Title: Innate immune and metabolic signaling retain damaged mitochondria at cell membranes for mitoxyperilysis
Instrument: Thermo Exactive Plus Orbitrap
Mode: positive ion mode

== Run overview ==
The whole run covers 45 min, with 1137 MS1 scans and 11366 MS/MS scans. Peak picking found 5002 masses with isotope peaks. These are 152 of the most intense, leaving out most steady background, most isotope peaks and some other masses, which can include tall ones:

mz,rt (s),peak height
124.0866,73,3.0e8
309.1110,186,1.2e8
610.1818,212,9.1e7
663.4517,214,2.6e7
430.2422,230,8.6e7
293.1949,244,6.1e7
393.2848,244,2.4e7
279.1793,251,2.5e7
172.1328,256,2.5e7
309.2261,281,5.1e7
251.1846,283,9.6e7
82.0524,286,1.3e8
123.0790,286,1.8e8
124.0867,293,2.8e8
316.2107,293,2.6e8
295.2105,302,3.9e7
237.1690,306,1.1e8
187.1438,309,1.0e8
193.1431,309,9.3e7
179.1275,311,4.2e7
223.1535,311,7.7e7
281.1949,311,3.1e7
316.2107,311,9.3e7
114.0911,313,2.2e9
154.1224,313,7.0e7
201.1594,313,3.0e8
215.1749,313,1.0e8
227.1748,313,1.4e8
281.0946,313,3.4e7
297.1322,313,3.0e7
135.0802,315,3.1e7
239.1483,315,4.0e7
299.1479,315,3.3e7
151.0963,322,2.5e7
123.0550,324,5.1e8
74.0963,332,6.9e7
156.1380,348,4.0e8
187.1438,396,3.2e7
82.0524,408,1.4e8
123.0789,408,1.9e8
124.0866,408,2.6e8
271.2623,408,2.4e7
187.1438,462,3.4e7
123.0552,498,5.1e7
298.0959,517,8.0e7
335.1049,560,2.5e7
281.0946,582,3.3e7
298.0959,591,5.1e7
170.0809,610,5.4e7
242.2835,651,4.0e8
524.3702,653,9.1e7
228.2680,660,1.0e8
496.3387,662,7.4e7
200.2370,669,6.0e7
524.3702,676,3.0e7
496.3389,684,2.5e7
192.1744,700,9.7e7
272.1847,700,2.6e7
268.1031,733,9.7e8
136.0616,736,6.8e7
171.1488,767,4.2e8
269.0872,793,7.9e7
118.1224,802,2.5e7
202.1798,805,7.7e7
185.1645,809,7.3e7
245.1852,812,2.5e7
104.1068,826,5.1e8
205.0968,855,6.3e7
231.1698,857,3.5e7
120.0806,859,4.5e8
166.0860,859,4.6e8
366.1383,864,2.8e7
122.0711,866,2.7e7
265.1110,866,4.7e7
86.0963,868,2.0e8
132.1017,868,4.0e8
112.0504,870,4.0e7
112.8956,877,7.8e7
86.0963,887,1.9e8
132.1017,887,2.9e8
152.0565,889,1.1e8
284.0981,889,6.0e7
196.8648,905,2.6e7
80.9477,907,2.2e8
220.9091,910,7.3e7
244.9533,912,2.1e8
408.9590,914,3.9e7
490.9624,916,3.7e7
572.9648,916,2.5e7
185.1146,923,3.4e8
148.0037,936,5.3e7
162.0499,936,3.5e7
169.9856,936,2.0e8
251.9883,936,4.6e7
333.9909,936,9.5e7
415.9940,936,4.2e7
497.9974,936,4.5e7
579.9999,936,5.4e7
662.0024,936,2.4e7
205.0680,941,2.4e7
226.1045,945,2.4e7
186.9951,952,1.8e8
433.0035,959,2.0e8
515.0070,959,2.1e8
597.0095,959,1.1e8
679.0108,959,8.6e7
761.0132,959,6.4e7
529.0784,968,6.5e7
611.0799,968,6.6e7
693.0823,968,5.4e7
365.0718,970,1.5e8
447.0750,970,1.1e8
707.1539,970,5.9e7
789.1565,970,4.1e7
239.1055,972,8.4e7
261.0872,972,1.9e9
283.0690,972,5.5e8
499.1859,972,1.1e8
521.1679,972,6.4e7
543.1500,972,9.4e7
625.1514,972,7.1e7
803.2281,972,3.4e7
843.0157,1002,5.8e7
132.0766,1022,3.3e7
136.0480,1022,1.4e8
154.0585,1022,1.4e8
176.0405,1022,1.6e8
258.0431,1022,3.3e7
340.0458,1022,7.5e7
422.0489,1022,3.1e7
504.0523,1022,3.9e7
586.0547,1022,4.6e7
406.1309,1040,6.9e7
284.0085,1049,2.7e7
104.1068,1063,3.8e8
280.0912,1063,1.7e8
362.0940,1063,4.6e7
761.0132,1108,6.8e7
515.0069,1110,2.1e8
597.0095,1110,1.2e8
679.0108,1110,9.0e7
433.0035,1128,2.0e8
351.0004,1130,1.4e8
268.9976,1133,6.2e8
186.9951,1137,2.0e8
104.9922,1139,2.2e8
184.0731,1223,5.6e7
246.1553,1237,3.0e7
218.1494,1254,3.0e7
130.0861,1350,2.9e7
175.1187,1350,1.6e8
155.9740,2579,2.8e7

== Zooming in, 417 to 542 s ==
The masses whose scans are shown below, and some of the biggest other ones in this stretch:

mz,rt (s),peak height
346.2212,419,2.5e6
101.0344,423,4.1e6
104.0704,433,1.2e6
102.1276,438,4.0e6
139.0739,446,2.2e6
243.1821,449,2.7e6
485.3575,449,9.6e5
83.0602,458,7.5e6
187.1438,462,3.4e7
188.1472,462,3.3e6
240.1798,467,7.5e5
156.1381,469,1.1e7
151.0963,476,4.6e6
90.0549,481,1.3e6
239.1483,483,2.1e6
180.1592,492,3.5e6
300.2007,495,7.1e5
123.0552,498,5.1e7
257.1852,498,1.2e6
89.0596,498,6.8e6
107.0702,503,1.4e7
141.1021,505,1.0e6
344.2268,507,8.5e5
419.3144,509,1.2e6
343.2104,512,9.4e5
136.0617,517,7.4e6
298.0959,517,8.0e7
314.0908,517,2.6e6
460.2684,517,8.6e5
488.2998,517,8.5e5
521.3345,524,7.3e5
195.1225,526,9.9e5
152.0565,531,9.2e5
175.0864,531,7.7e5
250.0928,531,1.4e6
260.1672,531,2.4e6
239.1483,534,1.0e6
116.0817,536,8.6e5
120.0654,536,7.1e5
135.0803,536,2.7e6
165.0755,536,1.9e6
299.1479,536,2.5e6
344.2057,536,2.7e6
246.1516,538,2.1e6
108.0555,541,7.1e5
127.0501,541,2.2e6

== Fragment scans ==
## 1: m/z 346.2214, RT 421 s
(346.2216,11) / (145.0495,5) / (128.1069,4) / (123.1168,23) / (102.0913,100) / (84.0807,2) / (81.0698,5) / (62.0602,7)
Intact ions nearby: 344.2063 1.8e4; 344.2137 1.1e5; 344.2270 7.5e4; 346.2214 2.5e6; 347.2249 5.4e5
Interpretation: Ion formula C17H32NO6+; adduct and structure open. Confidence 0.99.
Annotated peaks: 346.2216 C17H32NO6+ precursor; 145.0495 C6H9O4+; 128.1069 C7H14NO+; 123.1168 C9H15+; 102.0913 C5H12NO+; 81.0698 C6H9+; 62.0602 C2H8NO+

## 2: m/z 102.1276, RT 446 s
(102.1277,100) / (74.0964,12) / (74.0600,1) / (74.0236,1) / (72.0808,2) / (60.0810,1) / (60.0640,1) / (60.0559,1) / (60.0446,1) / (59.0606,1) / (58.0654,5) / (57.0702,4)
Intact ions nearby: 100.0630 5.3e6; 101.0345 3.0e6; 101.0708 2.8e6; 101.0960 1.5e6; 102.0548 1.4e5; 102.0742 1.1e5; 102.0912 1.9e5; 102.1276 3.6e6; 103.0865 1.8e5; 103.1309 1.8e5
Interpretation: Ion C6H16N+, likely [M+H]+ of C6H15N; structure open. Confidence 0.91. Class: Organonitrogen compounds.
Ranked candidates for C6H15N [M+H]+: Triethylamine, CCN(CC)CC (0.44); none of these (0.56)
Annotated peaks: 102.1277 C6H16N+ precursor; 74.0964 C4H12N+ (loss of C2H4); 72.0808 C4H10N+ (loss of C2H6); 60.0810 C3H10N+ (loss of C3H6); 58.0654 C3H8N+ (loss of C3H8); 57.0702 C4H9+ (loss of C2H7N)

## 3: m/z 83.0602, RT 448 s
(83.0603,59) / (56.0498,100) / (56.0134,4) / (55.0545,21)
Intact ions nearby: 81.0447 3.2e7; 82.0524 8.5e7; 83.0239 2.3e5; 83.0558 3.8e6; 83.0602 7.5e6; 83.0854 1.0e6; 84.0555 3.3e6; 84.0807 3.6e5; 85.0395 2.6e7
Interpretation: Ion C4H7N2+, likely [M+H]+ of C4H6N2; structure open. Confidence 0.98.
Ranked candidates for C4H6N2 [M+H]+: Fomepizole, Cc1cn[nH]c1 (0.39); 4-methylimidazole, Cc1cnc[nH]1 (0.12); 2-Methylimidazole, Cc1ncc[nH]1 (0.05); none of these (0.44)
Annotated peaks: 83.0603 C4H7N2+ precursor; 56.0498 C3H6N+ (loss of HCN)

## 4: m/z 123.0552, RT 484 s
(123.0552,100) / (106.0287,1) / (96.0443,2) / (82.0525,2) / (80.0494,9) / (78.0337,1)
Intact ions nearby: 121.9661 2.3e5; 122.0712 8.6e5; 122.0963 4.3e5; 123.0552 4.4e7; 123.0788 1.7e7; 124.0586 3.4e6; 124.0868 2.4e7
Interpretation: Ion formula C6H7N2O+; adduct and structure open. Confidence 1.00.
Annotated peaks: 123.0552 C6H7N2O+ precursor; 106.0287 C6H4NO+ (loss of NH3); 96.0443 C5H6NO+ (loss of HCN); 80.0494 C5H6N+ (loss of HNCO); 78.0337 C5H4N+ (loss of CH3NO)

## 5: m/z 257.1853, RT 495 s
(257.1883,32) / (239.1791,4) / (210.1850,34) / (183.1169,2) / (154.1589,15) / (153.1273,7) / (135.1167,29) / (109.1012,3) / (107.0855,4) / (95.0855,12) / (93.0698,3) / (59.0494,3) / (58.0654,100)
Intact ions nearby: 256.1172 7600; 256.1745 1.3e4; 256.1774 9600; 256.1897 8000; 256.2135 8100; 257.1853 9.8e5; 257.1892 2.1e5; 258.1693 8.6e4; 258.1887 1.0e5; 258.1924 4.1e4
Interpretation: Best ion formula, uncertain: C13H25N2O3+. Confidence 0.83.
Annotated peaks: 257.1883 C13H25N2O3+ precursor; 154.1589 C10H20N+ (loss of C3H5NO3); 153.1273 C10H17O+ (loss of C3H8N2O2); 135.1167 C10H15+ (loss of C3H10N2O3); 107.0855 C8H11+ (loss of C5H14N2O3); 95.0855 C7H11+ (loss of C6H14N2O3); 58.0654 C3H8N+ (loss of C10H17NO3)

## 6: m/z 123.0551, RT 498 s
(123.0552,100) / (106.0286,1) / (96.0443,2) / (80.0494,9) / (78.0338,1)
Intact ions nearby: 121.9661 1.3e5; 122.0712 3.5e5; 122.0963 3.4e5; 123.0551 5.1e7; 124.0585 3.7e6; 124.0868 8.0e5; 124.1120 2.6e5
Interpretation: [M+H]+ of C6H6N2O; probably Nicotinamide, NC(=O)c1cccnc1 or a near isomer. Confidence 0.73.
Ranked candidates for C6H6N2O [M+H]+: Nicotinamide, NC(=O)c1cccnc1 (0.45); none of these (0.55)
Annotated peaks: 123.0552 C6H7N2O+ precursor; 106.0286 C6H4NO+ (loss of NH3); 96.0443 C5H6NO+ (loss of HCN); 80.0494 C5H6N+ (loss of HNCO); 78.0338 C5H4N+ (loss of CH3NO)

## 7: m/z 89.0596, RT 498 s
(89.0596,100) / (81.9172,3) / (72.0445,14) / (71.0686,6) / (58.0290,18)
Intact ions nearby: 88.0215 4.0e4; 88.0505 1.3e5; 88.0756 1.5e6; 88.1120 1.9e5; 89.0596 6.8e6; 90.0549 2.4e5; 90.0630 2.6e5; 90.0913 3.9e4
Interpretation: Best ion formula, uncertain: C4H9O2+. Possibly formed in the source.

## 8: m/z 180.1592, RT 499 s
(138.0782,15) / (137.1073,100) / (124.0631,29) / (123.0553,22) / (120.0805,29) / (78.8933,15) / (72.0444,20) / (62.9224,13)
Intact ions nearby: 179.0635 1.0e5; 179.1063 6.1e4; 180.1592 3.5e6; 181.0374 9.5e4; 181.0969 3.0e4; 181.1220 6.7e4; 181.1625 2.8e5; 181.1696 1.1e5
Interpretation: Unknown.

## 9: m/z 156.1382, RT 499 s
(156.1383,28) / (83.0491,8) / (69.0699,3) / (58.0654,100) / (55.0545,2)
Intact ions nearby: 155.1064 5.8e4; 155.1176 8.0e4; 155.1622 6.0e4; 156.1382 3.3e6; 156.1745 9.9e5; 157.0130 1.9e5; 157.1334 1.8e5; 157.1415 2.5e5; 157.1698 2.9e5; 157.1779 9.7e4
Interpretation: [M+H]+ of C9H17NO, probably Triacetonamine, CC1(C)CC(=O)CC(C)(C)N1. Confidence 0.86. Class: Piperidines.
Ranked candidates for C9H17NO [M+H]+: Triacetonamine, CC1(C)CC(=O)CC(C)(C)N1 (0.86); none of these (0.14)
Annotated peaks: 156.1383 C9H18NO+ precursor; 83.0491 C5H7O+ (loss of C4H11N); 58.0654 C3H8N+ (loss of C6H10O)

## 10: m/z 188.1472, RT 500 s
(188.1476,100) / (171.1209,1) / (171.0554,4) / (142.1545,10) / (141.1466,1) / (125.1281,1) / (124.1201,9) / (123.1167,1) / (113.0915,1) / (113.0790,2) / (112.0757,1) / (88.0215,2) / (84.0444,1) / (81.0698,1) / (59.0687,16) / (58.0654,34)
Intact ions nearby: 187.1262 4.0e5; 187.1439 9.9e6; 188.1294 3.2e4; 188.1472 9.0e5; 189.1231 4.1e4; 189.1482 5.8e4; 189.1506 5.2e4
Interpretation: Best ion formula, uncertain: C9H19N2O2+. The selected precursor is its M+1 isotope peak.

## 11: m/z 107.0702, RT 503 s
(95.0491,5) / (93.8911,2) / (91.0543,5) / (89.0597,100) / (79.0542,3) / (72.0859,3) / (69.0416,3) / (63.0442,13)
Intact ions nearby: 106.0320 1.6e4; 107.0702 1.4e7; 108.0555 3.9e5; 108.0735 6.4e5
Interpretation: Tentatively Diethylene glycol, OCCOCCO or a related isomer (C4H10O3, [M+H]+). Confidence 0.52.
Ranked candidates for C4H10O3 [M+H]+: Diethylene glycol, OCCOCCO (0.47); none of these (0.53)
Annotated peaks: 89.0597 C4H9O2+ (loss of H2O); 63.0442 C2H7O2+ (loss of C2H4O)

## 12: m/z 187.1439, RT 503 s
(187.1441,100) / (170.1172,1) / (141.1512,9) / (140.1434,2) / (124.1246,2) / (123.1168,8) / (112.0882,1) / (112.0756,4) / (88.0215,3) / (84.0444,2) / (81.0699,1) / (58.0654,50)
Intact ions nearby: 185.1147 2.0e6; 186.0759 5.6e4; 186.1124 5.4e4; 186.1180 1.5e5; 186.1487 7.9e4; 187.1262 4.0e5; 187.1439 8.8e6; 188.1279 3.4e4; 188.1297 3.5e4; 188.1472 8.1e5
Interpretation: [M+H]+ of C9H18N2O2; best candidate, uncertain: 2,2,6,6-tetramethyl-4-nitropiperidine, CC1(C)CC([N+](=O)[O-])CC(C)(C)N1. Confidence 0.62.
Ranked candidates for C9H18N2O2 [M+H]+: 2,2,6,6-tetramethyl-4-nitropiperidine, CC1(C)CC([N+](=O)[O-])CC(C)(C)N1 (0.62); none of these (0.38)
Annotated peaks: 187.1441 C9H19N2O2+ precursor; 112.0756 C6H10NO+ (loss of C3H9NO); 58.0654 C3H8N+ (loss of C6H11NO2)

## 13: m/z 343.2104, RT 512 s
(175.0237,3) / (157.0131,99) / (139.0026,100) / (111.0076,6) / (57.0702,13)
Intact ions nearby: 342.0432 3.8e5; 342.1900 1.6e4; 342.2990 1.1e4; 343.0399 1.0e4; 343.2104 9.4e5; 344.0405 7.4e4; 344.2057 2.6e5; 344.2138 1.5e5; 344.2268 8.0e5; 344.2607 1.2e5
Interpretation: Ion formula C18H31O6+; adduct and structure open. Confidence 1.00.
Annotated peaks: 157.0131 C6H5O5+ (loss of C12H26O); 111.0076 C5H3O3+; 57.0702 C4H9+

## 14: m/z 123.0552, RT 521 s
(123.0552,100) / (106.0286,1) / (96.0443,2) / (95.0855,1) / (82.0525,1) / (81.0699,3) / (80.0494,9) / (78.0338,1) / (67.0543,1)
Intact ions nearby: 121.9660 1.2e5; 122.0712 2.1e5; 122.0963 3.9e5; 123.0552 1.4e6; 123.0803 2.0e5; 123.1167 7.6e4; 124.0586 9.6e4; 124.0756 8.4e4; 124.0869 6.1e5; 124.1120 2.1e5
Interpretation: Best structure, with high confidence: Nicotinamide, NC(=O)c1cccnc1 (C6H6N2O, [M+H]+). Confidence 0.91.
Ranked candidates for C6H6N2O [M+H]+: Nicotinamide, NC(=O)c1cccnc1 (0.91); none of these (0.09)
Annotated peaks: 123.0552 C6H7N2O+ precursor; 106.0286 C6H4NO+ (loss of NH3); 96.0443 C5H6NO+ (loss of HCN); 80.0494 C5H6N+ (loss of HNCO); 78.0338 C5H4N+ (loss of CH3NO); 67.0543 C5H7+ (loss of CN2O)

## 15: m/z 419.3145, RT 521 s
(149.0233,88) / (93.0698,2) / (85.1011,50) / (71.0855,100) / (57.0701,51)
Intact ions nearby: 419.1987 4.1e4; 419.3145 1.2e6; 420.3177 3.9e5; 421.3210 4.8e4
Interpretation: Level 4: C26H43O4+.
Annotated peaks: 149.0233 C8H5O3+; 85.1011 C6H13+; 71.0855 C5H11+; 57.0701 C4H9+

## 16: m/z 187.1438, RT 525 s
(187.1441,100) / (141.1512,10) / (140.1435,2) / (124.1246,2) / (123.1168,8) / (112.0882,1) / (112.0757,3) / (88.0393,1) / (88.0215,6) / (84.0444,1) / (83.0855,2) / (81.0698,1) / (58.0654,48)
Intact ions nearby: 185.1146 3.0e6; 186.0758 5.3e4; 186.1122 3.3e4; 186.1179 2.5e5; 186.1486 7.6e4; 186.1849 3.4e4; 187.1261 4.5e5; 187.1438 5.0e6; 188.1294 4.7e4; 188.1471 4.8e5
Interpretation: [M+H]+ of C9H18N2O2; best candidate, uncertain: 2,2,6,6-tetramethyl-4-nitropiperidine, CC1(C)CC([N+](=O)[O-])CC(C)(C)N1. Confidence 0.62.
Ranked candidates for C9H18N2O2 [M+H]+: 2,2,6,6-tetramethyl-4-nitropiperidine, CC1(C)CC([N+](=O)[O-])CC(C)(C)N1 (0.62); none of these (0.38)
Annotated peaks: 187.1441 C9H19N2O2+ precursor; 112.0757 C6H10NO+ (loss of C3H9NO); 58.0654 C3H8N+ (loss of C6H11NO2)

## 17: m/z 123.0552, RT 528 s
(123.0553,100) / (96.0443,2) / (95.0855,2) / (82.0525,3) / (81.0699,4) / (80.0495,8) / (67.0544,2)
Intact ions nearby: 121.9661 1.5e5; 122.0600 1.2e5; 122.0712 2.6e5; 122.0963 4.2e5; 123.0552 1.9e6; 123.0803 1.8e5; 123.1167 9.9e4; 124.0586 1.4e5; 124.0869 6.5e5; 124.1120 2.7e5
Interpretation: [M+H]+ of C6H6N2O, probably Nicotinamide, NC(=O)c1cccnc1. Confidence 0.86.
Ranked candidates for C6H6N2O [M+H]+: Nicotinamide, NC(=O)c1cccnc1 (0.86); Isonicotinamide, NC(=O)c1ccncc1 (0.05); none of these (0.09)
Annotated peaks: 123.0553 C6H7N2O+ precursor; 96.0443 C5H6NO+ (loss of HCN); 80.0495 C5H6N+ (loss of HNCO); 67.0544 C5H7+ (loss of CN2O)

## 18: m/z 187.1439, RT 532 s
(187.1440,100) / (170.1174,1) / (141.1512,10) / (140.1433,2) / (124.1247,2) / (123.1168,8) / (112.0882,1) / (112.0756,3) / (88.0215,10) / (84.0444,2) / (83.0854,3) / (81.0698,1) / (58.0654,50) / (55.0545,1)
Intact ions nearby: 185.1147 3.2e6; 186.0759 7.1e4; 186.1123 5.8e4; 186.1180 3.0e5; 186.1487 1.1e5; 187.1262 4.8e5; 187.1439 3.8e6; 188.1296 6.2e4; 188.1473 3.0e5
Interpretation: [M+H]+ of C9H18N2O2; best candidate, uncertain: 2,2,6,6-tetramethyl-4-nitropiperidine, CC1(C)CC([N+](=O)[O-])CC(C)(C)N1. Confidence 0.62.
Ranked candidates for C9H18N2O2 [M+H]+: 2,2,6,6-tetramethyl-4-nitropiperidine, CC1(C)CC([N+](=O)[O-])CC(C)(C)N1 (0.62); none of these (0.38)
Annotated peaks: 187.1440 C9H19N2O2+ precursor; 112.0756 C6H10NO+ (loss of C3H9NO); 83.0854 C6H11+ (loss of C3H8N2O2); 58.0654 C3H8N+ (loss of C6H11NO2)

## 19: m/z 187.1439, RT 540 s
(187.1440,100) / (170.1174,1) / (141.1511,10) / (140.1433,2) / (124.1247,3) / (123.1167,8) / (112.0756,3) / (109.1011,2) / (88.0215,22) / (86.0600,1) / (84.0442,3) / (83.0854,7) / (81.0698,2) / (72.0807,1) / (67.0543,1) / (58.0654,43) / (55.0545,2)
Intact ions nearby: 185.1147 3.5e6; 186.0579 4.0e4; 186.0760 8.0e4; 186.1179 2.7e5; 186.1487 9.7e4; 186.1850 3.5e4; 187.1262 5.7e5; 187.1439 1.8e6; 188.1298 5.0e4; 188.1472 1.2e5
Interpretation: [M+H]+ of C9H18N2O2; best candidate, uncertain: 2,2,6,6-tetramethyl-4-nitropiperidine, CC1(C)CC([N+](=O)[O-])CC(C)(C)N1. Confidence 0.60.
Ranked candidates for C9H18N2O2 [M+H]+: 2,2,6,6-tetramethyl-4-nitropiperidine, CC1(C)CC([N+](=O)[O-])CC(C)(C)N1 (0.60); none of these (0.40)
Annotated peaks: 187.1440 C9H19N2O2+ precursor; 112.0756 C6H10NO+ (loss of C3H9NO); 84.0442 C4H6NO+ (loss of C5H13NO); 83.0854 C6H11+ (loss of C3H8N2O2); 81.0698 C6H9+ (loss of C3H10N2O2); 58.0654 C3H8N+ (loss of C6H11NO2)

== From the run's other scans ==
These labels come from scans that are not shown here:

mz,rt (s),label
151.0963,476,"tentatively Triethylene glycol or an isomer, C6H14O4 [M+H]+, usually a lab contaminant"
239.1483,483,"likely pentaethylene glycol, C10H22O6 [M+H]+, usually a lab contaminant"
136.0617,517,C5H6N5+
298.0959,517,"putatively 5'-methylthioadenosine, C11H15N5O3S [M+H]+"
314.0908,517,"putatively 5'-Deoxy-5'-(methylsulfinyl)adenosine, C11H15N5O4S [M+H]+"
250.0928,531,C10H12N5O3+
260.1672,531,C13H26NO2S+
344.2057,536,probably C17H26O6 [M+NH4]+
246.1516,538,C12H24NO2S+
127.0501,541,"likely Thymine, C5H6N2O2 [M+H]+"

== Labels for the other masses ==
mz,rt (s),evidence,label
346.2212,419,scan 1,C17H32NO6+
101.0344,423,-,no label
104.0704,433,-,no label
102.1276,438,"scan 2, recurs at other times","probably C6H15N [M+H]+ (perhaps background, or a peak's tail)"
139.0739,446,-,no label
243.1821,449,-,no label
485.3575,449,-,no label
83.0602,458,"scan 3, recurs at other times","probably C4H6N2 [M+H]+ (perhaps background, or a peak's tail)"
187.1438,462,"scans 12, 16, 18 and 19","tentatively 2,2,6,6-tetramethyl-4-nitropiperidine, C9H18N2O2 [M+H]+, usually a lab contaminant"
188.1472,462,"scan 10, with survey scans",probably an isotope peak of 187.1438
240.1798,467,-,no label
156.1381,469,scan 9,"likely Triacetonamine, C9H17NO [M+H]+, usually a lab contaminant"
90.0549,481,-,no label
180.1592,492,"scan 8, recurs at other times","no label (perhaps background, or a peak's tail)"
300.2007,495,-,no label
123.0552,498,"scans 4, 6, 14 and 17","likely Nicotinamide or an isomer, C6H6N2O [M+H]+"
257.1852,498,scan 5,tentatively C13H25N2O3+
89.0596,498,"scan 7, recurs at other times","tentatively C4H9O2+ (perhaps background, or a peak's tail)"
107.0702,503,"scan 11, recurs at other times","tentatively Diethylene glycol or an isomer, C4H10O3 [M+H]+, usually a lab contaminant (perhaps background, or a peak's tail)"
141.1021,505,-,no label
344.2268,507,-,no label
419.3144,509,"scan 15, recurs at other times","C26H43O4+ (perhaps background, or a peak's tail)"
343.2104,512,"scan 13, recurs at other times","C18H31O6+ (perhaps background, or a peak's tail)"
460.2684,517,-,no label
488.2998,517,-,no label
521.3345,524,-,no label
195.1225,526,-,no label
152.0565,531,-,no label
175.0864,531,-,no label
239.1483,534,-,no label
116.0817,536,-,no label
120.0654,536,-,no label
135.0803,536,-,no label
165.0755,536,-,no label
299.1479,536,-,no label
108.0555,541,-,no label